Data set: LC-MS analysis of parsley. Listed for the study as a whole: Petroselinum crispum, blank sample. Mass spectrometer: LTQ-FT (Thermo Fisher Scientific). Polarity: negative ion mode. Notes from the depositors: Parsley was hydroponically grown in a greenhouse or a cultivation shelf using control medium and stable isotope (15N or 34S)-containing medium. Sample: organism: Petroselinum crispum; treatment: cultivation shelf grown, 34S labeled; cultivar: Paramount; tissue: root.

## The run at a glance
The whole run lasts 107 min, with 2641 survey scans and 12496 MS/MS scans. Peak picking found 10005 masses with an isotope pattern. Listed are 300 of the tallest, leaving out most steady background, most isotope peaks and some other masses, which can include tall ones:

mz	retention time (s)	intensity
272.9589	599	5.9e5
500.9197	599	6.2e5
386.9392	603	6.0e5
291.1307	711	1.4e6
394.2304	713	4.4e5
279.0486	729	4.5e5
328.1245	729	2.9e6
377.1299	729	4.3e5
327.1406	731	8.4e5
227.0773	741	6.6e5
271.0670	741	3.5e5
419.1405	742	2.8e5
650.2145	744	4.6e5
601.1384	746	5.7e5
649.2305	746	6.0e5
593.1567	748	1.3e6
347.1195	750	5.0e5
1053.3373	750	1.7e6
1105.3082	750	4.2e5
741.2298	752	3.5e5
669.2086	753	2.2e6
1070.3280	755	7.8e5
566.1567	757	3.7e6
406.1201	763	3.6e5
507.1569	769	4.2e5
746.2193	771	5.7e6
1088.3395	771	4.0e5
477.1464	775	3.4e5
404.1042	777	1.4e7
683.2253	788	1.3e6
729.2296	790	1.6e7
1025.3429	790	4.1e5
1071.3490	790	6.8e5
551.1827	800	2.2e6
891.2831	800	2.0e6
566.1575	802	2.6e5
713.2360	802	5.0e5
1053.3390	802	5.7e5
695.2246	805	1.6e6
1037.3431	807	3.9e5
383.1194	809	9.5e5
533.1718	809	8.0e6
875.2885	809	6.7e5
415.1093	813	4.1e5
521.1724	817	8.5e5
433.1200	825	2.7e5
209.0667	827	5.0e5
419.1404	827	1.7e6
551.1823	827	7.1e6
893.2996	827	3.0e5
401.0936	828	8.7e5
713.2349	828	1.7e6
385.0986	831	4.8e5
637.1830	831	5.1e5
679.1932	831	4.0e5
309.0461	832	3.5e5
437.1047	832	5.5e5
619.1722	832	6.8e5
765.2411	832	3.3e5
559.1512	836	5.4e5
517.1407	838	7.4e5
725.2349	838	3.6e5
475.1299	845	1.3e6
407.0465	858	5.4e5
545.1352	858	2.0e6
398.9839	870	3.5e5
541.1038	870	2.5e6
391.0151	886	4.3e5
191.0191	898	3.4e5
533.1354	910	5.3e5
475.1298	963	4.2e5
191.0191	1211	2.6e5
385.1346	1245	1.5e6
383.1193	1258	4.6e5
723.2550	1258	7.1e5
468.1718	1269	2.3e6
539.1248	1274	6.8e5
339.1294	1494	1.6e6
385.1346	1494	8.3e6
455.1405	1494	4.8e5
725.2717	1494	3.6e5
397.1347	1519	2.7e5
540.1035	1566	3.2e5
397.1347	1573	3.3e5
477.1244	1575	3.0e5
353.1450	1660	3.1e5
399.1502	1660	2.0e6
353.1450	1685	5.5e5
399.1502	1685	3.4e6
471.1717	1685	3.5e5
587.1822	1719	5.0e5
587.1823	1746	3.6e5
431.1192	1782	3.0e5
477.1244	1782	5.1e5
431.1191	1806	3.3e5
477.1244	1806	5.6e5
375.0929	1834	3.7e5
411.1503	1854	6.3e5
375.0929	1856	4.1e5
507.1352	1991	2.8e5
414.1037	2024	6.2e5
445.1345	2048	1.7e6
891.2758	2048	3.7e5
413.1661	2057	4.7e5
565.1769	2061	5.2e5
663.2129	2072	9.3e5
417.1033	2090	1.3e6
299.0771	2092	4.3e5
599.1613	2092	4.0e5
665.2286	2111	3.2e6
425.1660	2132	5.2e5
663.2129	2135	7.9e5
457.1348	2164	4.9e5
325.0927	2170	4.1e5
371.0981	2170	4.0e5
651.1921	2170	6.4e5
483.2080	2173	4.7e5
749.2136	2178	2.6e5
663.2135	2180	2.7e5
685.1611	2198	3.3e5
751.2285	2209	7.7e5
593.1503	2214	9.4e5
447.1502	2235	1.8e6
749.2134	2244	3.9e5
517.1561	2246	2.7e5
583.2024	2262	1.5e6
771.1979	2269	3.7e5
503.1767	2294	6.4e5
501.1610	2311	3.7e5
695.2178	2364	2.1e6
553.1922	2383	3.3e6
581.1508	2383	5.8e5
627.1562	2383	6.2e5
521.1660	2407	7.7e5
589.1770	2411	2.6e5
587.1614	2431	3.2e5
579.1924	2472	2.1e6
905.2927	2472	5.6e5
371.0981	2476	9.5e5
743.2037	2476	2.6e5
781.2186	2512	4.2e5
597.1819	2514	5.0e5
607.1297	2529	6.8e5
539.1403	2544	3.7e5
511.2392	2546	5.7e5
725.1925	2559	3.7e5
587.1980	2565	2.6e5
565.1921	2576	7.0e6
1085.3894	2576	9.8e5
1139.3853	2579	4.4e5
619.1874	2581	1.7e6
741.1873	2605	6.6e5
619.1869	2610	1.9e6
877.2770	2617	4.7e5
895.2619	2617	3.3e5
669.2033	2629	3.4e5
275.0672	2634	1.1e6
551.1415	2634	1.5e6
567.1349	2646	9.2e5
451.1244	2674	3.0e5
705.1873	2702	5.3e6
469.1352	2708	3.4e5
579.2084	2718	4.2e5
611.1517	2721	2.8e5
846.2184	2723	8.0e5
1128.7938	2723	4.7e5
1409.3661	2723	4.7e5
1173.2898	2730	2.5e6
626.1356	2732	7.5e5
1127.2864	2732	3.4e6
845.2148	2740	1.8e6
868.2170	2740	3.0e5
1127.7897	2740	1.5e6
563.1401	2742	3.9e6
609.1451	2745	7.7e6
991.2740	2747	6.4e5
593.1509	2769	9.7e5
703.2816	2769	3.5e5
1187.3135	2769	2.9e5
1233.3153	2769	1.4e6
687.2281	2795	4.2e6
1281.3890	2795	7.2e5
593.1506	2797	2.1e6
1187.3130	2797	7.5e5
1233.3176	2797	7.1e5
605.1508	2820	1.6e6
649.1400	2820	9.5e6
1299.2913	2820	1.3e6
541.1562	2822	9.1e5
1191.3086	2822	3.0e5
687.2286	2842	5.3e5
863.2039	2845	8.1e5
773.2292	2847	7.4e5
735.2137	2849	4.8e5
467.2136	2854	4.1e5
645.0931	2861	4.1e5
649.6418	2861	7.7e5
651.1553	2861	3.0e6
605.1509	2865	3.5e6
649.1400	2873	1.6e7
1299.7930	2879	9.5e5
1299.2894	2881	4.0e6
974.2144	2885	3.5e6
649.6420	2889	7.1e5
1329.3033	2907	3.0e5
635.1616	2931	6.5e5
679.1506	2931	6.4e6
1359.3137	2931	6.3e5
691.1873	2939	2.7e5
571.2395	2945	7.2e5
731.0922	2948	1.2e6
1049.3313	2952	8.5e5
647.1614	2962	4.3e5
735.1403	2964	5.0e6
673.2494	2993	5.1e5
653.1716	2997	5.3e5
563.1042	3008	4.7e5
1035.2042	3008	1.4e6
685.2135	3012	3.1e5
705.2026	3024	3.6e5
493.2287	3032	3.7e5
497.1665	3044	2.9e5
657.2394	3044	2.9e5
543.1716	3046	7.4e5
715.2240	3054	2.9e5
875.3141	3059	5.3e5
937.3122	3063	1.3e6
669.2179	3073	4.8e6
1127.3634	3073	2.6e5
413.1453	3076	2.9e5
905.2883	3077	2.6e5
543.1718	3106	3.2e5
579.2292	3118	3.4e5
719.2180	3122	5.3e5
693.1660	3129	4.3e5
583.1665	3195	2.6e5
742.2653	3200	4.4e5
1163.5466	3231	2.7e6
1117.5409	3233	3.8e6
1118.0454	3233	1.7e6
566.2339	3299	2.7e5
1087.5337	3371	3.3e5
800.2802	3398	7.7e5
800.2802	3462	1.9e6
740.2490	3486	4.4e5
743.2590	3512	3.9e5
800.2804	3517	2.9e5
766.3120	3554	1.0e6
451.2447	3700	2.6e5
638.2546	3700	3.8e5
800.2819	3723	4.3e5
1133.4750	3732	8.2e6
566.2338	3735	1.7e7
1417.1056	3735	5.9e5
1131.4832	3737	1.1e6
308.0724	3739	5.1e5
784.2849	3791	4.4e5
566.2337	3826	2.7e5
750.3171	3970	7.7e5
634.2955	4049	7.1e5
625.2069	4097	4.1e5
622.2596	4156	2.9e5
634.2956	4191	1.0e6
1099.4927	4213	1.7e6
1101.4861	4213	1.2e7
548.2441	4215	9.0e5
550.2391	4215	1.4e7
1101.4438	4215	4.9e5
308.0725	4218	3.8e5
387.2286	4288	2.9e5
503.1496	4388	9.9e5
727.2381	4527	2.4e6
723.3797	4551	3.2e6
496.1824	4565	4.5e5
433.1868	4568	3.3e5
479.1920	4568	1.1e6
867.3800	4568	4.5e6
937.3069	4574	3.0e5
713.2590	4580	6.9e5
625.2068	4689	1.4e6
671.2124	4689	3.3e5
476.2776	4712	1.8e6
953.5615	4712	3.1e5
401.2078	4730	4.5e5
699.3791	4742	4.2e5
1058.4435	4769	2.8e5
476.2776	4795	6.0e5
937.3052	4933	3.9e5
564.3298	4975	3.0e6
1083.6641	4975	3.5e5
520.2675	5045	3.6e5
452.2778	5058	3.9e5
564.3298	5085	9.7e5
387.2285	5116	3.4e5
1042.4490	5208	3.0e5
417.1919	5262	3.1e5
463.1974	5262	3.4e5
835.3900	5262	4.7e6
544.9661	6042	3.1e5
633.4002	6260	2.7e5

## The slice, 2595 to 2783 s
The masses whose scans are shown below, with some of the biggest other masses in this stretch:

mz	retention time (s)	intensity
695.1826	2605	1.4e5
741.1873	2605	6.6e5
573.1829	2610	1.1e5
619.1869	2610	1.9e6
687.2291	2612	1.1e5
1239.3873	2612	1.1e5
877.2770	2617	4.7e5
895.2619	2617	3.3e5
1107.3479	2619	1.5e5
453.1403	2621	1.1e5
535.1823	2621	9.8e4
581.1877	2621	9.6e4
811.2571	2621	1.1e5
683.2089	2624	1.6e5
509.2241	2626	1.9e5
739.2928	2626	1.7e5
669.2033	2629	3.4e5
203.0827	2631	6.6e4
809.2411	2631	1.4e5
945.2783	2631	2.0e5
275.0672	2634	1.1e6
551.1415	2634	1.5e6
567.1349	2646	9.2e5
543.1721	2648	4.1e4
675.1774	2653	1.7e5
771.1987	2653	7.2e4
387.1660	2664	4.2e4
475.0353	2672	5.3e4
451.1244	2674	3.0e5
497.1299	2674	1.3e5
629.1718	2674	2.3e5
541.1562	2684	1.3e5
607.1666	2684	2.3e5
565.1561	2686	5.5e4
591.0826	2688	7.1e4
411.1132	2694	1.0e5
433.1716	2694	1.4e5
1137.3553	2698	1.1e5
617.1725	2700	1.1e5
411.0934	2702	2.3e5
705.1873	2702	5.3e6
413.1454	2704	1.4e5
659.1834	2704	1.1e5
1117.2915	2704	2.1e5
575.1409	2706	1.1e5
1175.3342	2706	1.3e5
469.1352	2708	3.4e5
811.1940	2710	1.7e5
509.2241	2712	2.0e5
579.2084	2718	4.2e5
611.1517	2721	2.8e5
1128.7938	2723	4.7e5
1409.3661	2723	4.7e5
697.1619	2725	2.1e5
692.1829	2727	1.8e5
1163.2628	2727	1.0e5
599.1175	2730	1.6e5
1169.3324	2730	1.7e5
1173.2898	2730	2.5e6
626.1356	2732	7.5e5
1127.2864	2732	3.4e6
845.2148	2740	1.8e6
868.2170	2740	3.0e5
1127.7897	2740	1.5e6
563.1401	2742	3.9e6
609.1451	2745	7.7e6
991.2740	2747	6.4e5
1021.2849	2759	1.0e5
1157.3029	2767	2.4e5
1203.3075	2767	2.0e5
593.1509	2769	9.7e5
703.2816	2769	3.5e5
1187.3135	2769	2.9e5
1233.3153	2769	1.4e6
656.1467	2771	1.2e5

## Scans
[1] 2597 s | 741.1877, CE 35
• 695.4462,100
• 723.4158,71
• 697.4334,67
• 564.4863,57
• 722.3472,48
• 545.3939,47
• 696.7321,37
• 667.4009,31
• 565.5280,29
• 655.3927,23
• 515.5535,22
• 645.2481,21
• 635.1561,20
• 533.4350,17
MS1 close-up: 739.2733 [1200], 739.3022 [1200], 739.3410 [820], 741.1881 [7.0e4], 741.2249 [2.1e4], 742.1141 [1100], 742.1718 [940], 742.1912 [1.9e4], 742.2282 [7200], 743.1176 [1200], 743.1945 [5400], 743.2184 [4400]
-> Tentative composition C32H37O20-. Some main peaks are unassigned, so the spectrum may be mixed.

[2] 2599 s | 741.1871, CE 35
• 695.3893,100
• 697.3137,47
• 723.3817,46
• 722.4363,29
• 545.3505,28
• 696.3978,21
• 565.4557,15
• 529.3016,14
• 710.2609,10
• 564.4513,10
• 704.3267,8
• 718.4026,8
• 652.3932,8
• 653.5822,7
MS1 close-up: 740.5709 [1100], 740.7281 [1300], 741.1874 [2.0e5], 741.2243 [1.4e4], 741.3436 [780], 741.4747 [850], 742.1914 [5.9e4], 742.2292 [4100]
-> Tentative composition C32H37O20-. Some main peaks are unassigned, so the spectrum may be mixed.

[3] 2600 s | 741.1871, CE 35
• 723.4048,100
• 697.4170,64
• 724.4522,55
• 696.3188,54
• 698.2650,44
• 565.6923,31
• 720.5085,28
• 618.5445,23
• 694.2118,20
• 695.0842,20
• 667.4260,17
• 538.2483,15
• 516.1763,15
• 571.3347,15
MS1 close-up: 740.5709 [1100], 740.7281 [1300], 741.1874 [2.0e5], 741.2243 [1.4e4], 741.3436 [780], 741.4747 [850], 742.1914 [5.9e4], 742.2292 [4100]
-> Tentative composition C32H37O20-. Some main peaks are unassigned, so the spectrum may be mixed.

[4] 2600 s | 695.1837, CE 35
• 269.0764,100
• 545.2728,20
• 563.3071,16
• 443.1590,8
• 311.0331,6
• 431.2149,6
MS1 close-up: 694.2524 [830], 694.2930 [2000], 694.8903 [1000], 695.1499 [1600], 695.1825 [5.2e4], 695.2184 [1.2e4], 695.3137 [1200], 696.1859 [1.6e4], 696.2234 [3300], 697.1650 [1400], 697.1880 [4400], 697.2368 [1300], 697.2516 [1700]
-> Tentative composition C31H35O18-. Another ion of the same compound would help confirm this. Some main peaks are unassigned, so the spectrum may be mixed.

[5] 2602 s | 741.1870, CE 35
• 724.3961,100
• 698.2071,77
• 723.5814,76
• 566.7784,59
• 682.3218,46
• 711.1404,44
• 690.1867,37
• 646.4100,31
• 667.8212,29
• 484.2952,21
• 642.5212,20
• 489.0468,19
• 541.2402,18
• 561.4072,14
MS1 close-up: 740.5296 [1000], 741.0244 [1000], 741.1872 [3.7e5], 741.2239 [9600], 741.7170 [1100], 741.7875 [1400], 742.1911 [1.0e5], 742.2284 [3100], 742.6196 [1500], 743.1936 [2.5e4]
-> Tentative composition C32H37O20-. Some main peaks are unassigned, so the spectrum may be mixed.

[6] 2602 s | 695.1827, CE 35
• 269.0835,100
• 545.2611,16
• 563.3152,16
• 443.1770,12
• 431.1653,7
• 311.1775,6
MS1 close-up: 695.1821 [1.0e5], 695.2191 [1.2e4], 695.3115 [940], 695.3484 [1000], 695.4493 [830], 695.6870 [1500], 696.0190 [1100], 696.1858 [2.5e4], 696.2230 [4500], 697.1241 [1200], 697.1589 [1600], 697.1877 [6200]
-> Tentative composition C31H35O18-. Another ion of the same compound would help confirm this.

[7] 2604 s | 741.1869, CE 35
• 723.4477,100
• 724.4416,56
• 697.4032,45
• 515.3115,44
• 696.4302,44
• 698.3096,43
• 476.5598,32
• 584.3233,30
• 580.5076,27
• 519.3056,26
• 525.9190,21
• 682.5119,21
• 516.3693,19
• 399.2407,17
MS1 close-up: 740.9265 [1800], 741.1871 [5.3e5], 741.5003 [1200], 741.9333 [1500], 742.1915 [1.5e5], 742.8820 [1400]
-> Tentative composition C32H37O20-. This scan alone may not settle the call. Some main peaks are unassigned, so the spectrum may be mixed.

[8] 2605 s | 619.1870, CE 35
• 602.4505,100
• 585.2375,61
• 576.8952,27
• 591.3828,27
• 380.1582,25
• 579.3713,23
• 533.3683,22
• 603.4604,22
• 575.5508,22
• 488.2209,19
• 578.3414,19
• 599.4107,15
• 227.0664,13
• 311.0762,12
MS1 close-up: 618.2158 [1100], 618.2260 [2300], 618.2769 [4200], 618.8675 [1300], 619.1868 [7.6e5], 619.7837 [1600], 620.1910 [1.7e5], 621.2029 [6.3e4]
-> Tentative composition C26H35O17-. Some main peaks are unassigned, so the spectrum may be mixed.

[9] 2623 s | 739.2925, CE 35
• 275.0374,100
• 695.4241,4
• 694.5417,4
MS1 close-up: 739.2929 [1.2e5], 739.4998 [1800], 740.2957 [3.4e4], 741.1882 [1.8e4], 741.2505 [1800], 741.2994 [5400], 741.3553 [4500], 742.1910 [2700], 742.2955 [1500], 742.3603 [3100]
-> Candidate ion formulas, none certain: C34H47N2O16-, score 0.44.

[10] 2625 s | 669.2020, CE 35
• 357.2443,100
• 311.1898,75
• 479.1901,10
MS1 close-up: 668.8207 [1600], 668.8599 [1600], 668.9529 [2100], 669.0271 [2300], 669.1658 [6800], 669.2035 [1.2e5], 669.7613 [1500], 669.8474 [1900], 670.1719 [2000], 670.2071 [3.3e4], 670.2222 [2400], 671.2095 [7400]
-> Candidate ion formulas, none certain: C24H38N4O16P-, score 0.34.

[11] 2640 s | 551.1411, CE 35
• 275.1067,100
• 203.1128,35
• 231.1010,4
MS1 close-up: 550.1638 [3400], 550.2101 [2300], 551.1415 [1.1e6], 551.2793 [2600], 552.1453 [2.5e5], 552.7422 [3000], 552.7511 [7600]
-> Candidate ion formulas, none certain: C17H33N2O14P2-, score 0.22.

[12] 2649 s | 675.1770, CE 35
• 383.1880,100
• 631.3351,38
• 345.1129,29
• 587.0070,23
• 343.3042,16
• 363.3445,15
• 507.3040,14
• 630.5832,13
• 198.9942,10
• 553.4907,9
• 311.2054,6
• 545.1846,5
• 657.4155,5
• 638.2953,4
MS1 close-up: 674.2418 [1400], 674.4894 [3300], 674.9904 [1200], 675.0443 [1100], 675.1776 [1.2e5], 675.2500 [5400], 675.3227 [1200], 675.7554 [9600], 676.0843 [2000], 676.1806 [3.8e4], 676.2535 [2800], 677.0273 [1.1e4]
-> Tentative composition C28H35O19-. Some main peaks are unassigned, so the spectrum may be mixed.

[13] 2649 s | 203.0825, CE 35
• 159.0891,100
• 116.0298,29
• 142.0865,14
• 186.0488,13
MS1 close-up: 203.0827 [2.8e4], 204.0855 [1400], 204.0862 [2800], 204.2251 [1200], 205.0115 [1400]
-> Tentative composition C11H11N2O2-. This scan alone may not settle the call.

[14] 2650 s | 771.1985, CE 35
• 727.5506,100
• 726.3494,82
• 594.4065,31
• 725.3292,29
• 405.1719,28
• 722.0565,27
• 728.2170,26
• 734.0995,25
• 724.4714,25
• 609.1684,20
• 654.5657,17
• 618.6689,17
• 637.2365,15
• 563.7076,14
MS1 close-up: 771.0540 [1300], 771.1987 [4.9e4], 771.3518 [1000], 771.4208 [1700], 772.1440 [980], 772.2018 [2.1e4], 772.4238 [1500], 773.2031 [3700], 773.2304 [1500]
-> Tentative composition C33H39O21-. Some main peaks are unassigned, so the spectrum may be mixed.

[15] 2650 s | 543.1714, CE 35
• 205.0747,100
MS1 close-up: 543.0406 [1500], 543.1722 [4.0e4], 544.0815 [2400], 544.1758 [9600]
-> Tentative composition C24H31O14-. Another ion of the same compound would help confirm this. Some main peaks are unassigned, so the spectrum may be mixed.

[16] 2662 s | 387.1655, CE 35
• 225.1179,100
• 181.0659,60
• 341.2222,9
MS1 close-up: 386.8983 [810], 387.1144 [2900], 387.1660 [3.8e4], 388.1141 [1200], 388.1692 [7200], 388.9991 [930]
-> Ion C20H24FN4OS-; neutral C20H25FN4OS, RDBE 10; structure open.
Assigned peaks:
- m/z 181.0659 C13H9O-
- m/z 225.1179 C10H17N4S- (C10H7FO lost)

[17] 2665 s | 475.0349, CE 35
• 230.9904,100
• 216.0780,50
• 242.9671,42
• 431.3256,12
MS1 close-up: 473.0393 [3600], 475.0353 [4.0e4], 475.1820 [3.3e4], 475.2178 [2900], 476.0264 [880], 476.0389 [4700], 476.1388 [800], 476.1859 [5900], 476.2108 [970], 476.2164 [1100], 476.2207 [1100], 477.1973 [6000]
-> Candidate ion formulas, none certain: C11H16N4O15P-, score 0.29.

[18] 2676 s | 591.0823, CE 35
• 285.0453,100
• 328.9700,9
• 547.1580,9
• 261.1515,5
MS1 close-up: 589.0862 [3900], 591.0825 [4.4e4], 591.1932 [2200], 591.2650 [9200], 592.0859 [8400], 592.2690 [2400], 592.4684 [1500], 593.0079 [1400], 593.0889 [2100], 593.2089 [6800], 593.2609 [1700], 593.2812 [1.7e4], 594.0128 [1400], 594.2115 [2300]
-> Candidate ion formulas, none certain: C16H24N4O18P-, score 0.17.

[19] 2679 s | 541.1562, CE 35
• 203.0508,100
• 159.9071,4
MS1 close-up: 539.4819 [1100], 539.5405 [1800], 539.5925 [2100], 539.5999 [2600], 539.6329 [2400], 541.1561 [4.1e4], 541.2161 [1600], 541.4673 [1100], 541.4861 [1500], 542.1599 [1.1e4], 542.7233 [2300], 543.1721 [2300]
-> Formula C24H30O14 ([M-H]-), rings plus double bonds: 10. No structure assigned.

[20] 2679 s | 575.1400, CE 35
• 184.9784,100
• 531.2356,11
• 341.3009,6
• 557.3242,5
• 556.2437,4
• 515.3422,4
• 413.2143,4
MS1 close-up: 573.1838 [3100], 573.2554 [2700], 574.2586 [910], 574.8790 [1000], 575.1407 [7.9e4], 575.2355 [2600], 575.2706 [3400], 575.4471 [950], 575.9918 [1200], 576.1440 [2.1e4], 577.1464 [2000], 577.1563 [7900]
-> Tentative composition C27H27O14-. This scan alone may not settle the call. Some main peaks are unassigned, so the spectrum may be mixed.

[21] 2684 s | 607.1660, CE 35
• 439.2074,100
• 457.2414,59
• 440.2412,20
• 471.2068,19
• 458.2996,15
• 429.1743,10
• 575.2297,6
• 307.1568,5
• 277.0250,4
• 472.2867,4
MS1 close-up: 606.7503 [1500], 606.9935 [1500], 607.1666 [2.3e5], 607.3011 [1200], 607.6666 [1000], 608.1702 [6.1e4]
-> Tentative composition C28H31O15-. This scan alone may not settle the call. Some main peaks are unassigned, so the spectrum may be mixed.

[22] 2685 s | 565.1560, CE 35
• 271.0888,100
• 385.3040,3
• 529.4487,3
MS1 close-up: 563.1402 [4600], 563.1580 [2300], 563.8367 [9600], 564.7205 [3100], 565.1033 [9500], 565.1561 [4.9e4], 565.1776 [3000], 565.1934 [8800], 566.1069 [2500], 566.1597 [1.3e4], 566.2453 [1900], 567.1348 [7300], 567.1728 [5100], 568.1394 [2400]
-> Tentative composition C26H29O14-. This scan alone may not settle the call. Some main peaks are unassigned, so the spectrum may be mixed.

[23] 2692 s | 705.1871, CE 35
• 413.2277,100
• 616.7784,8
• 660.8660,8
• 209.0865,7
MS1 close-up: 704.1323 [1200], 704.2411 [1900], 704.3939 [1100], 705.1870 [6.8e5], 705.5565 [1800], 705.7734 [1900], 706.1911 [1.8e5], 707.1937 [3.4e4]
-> Formula only (level 4): C28H33F3N4O14, [M-H]-.
Assigned peaks:
- m/z 209.0865 C6H11F2N4O2-

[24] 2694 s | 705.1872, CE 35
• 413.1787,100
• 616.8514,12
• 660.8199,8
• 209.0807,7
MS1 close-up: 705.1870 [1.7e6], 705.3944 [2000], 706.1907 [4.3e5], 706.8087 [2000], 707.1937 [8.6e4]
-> Best formula C28H33F3N4O14 as [M-H]-; not identified further.

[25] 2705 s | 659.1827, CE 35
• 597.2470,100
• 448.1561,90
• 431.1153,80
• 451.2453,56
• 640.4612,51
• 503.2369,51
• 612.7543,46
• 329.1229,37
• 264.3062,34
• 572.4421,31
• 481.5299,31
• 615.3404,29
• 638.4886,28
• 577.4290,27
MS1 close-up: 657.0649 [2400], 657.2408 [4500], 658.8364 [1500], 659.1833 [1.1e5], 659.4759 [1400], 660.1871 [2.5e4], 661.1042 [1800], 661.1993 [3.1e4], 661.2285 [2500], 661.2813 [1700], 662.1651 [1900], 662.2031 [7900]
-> Tentative composition C28H35O18-. This scan alone may not settle the call. Some main peaks are unassigned, so the spectrum may be mixed.

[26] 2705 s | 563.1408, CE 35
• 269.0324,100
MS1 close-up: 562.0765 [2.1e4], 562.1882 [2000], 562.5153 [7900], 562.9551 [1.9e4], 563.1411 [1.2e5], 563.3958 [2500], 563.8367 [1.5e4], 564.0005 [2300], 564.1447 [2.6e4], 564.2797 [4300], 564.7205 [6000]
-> Tentative composition C26H27O14-. This scan alone may not settle the call.

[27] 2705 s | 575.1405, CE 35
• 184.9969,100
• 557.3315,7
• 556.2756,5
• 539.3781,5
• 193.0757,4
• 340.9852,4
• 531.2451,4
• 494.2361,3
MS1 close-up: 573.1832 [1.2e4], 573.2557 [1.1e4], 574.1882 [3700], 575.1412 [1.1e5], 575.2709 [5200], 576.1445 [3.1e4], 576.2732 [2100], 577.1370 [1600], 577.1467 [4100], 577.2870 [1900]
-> Tentative composition C27H27O14-. This scan alone may not settle the call. Some main peaks are unassigned, so the spectrum may be mixed.

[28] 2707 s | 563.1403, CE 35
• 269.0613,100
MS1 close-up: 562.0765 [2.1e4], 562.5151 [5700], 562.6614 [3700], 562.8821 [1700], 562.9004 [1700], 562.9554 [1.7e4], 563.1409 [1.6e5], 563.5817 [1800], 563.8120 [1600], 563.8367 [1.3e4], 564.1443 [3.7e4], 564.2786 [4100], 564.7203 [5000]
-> Ion formula C26H27O14-; adduct and structure open. This scan alone may not settle the call. Estimated probability 0.98.
Chance of each structure for C26H28O14 [M-H]-:
- 23% Apiin, O=c1cc(-c2ccc(O)cc2)oc2cc(OC3OC(CO)C(O)C(O)C3OC3OCC(O)(CO)C3O)cc(O)c12
- 6% O=c1cc(-c2ccc(O)cc2)oc2cc(OC3OC(CO)C(OC4OCC(O)(CO)C4O)C(O)C3O)cc(O)c12
- 6% lucidin 3-O-beta-primveroside, O=C1c2ccccc2C(=O)c2c1cc(OC1OC(COC3OCC(O)C(O)C3O)C(O)C(O)C1O)c(CO)c2O
- 5% O=c1cc(-c2ccc(OC3OC(CO)C(OC4OC(CO)C(O)C4O)C(O)C3O)cc2)oc2cc(O)cc(O)c12
- 4% O=c1cc(-c2ccc(O)cc2)oc2cc(OC3OC(CO)C(O)C(O)C3OC3OCC(O)C(O)C3O)cc(O)c12
- 56% something else

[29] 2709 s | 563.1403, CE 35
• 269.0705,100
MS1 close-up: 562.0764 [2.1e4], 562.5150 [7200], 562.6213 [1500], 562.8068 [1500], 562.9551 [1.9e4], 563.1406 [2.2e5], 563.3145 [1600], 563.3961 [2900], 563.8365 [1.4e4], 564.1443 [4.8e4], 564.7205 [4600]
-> Ion formula C26H27O14-; adduct and structure open. This scan alone may not settle the call. Some main peaks are unassigned, so the spectrum may be mixed.

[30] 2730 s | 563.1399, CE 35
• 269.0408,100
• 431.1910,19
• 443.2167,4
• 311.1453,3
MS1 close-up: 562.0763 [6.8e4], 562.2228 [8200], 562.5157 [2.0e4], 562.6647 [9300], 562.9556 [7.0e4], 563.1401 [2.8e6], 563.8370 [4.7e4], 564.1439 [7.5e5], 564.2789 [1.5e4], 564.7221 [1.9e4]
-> Ion formula C26H27O14-; adduct and structure open. Estimated probability 0.99.
Chance of each structure for C26H28O14 [M-H]-:
- 13% Apiin, O=c1cc(-c2ccc(O)cc2)oc2cc(OC3OC(CO)C(O)C(O)C3OC3OCC(O)(CO)C3O)cc(O)c12
- 4% O=c1cc(-c2ccc(O)cc2)oc2cc(OC3OC(CO)C(OC4OCC(O)(CO)C4O)C(O)C3O)cc(O)c12
- 4% O=c1cc(-c2ccc(OC3OC(CO)C(OC4OC(CO)C(O)C4O)C(O)C3O)cc2)oc2cc(O)cc(O)c12
- 79% something else

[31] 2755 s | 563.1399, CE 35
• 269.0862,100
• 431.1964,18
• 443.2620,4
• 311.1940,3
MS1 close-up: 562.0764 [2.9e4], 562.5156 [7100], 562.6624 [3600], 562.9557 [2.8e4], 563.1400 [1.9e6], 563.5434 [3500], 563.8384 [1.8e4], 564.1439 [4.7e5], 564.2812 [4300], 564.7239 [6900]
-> Ion formula C26H27O14-; adduct and structure open. This scan alone may not settle the call.

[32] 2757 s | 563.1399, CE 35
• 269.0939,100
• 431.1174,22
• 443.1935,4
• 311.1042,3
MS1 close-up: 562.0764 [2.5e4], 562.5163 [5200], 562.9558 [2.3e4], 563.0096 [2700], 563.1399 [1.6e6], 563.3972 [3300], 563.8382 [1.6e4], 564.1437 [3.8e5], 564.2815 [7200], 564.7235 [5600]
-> Ion formula C26H27O14-; adduct and structure open. This scan alone may not settle the call. Some main peaks are unassigned, so the spectrum may be mixed.

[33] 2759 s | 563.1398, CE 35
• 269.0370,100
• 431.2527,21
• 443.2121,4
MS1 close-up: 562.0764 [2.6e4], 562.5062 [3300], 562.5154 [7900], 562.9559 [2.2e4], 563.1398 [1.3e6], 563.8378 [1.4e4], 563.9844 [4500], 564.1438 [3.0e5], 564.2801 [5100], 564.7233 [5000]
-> Tentative composition C26H27O14-. This scan alone may not settle the call. Some main peaks are unassigned, so the spectrum may be mixed.

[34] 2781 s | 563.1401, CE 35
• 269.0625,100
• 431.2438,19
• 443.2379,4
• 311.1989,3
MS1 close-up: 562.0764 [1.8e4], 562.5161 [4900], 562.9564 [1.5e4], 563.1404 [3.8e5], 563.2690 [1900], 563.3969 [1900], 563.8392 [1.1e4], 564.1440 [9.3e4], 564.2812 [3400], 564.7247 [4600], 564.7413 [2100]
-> Ion formula C26H27O14-; adduct and structure open. This scan alone may not settle the call.

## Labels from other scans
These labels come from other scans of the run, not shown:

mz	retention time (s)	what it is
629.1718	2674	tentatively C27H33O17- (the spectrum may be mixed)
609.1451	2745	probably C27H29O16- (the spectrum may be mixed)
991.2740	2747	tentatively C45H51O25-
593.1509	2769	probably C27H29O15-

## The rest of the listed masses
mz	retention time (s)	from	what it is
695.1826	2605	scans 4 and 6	tentatively C31H35O18- (the spectrum may be mixed)
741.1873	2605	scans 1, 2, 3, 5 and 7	tentatively C32H37O20- (the spectrum may be mixed)
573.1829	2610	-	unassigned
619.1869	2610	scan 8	tentatively C26H35O17- (the spectrum may be mixed)
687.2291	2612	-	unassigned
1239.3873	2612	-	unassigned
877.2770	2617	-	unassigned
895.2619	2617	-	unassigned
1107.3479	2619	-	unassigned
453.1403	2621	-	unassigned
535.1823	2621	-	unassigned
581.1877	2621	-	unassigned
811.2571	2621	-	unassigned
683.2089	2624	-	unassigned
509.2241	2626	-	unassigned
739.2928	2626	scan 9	unassigned
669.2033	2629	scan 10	unassigned
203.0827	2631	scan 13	tentatively C11H11N2O2-
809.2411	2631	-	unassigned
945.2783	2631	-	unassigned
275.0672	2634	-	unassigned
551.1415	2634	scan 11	unassigned
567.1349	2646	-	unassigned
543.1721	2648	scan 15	tentatively C24H31O14- (the spectrum may be mixed)
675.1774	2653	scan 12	tentatively C28H35O19- (the spectrum may be mixed)
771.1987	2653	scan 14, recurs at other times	tentatively C33H39O21- (the spectrum may be mixed) (perhaps background, or a peak's tail)
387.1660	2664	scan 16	C20H24FN4OS-
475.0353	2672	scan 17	unassigned
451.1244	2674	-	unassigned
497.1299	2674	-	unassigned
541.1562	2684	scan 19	probably C24H30O14 [M-H]-
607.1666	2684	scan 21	tentatively C28H31O15- (the spectrum may be mixed)
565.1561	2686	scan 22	tentatively C26H29O14- (the spectrum may be mixed)
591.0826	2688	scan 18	unassigned
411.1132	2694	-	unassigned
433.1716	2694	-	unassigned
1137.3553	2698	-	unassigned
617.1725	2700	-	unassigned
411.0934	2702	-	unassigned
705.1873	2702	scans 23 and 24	probably C28H33F3N4O14 [M-H]-
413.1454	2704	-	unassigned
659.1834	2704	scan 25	tentatively C28H35O18- (the spectrum may be mixed)
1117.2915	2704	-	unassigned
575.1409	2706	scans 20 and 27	tentatively C27H27O14- (the spectrum may be mixed)
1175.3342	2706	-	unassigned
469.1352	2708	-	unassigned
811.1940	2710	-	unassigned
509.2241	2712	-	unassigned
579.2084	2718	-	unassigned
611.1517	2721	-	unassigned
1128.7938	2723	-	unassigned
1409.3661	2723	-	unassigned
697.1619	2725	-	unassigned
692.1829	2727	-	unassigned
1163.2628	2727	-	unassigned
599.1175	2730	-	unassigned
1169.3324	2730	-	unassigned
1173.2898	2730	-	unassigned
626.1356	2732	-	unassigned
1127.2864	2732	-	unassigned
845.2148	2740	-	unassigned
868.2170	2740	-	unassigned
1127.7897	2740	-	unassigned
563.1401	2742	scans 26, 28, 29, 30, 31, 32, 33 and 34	tentatively C26H27O14-
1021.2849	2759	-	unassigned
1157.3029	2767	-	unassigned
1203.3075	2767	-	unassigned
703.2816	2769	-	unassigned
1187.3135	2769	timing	probably [2M-H]- of the molecule that gives 593.1509 (C27H30O15)
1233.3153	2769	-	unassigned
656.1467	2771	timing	probably [M+NO3]- of the molecule that gives 593.1509 (C27H30O15)

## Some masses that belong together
- At 2769 s, 3 masses probably come from one molecule, C27H30O15: 593.1509 [M-H]-, 656.1467 [M+NO3]- and 1187.3135 [2M-H]-.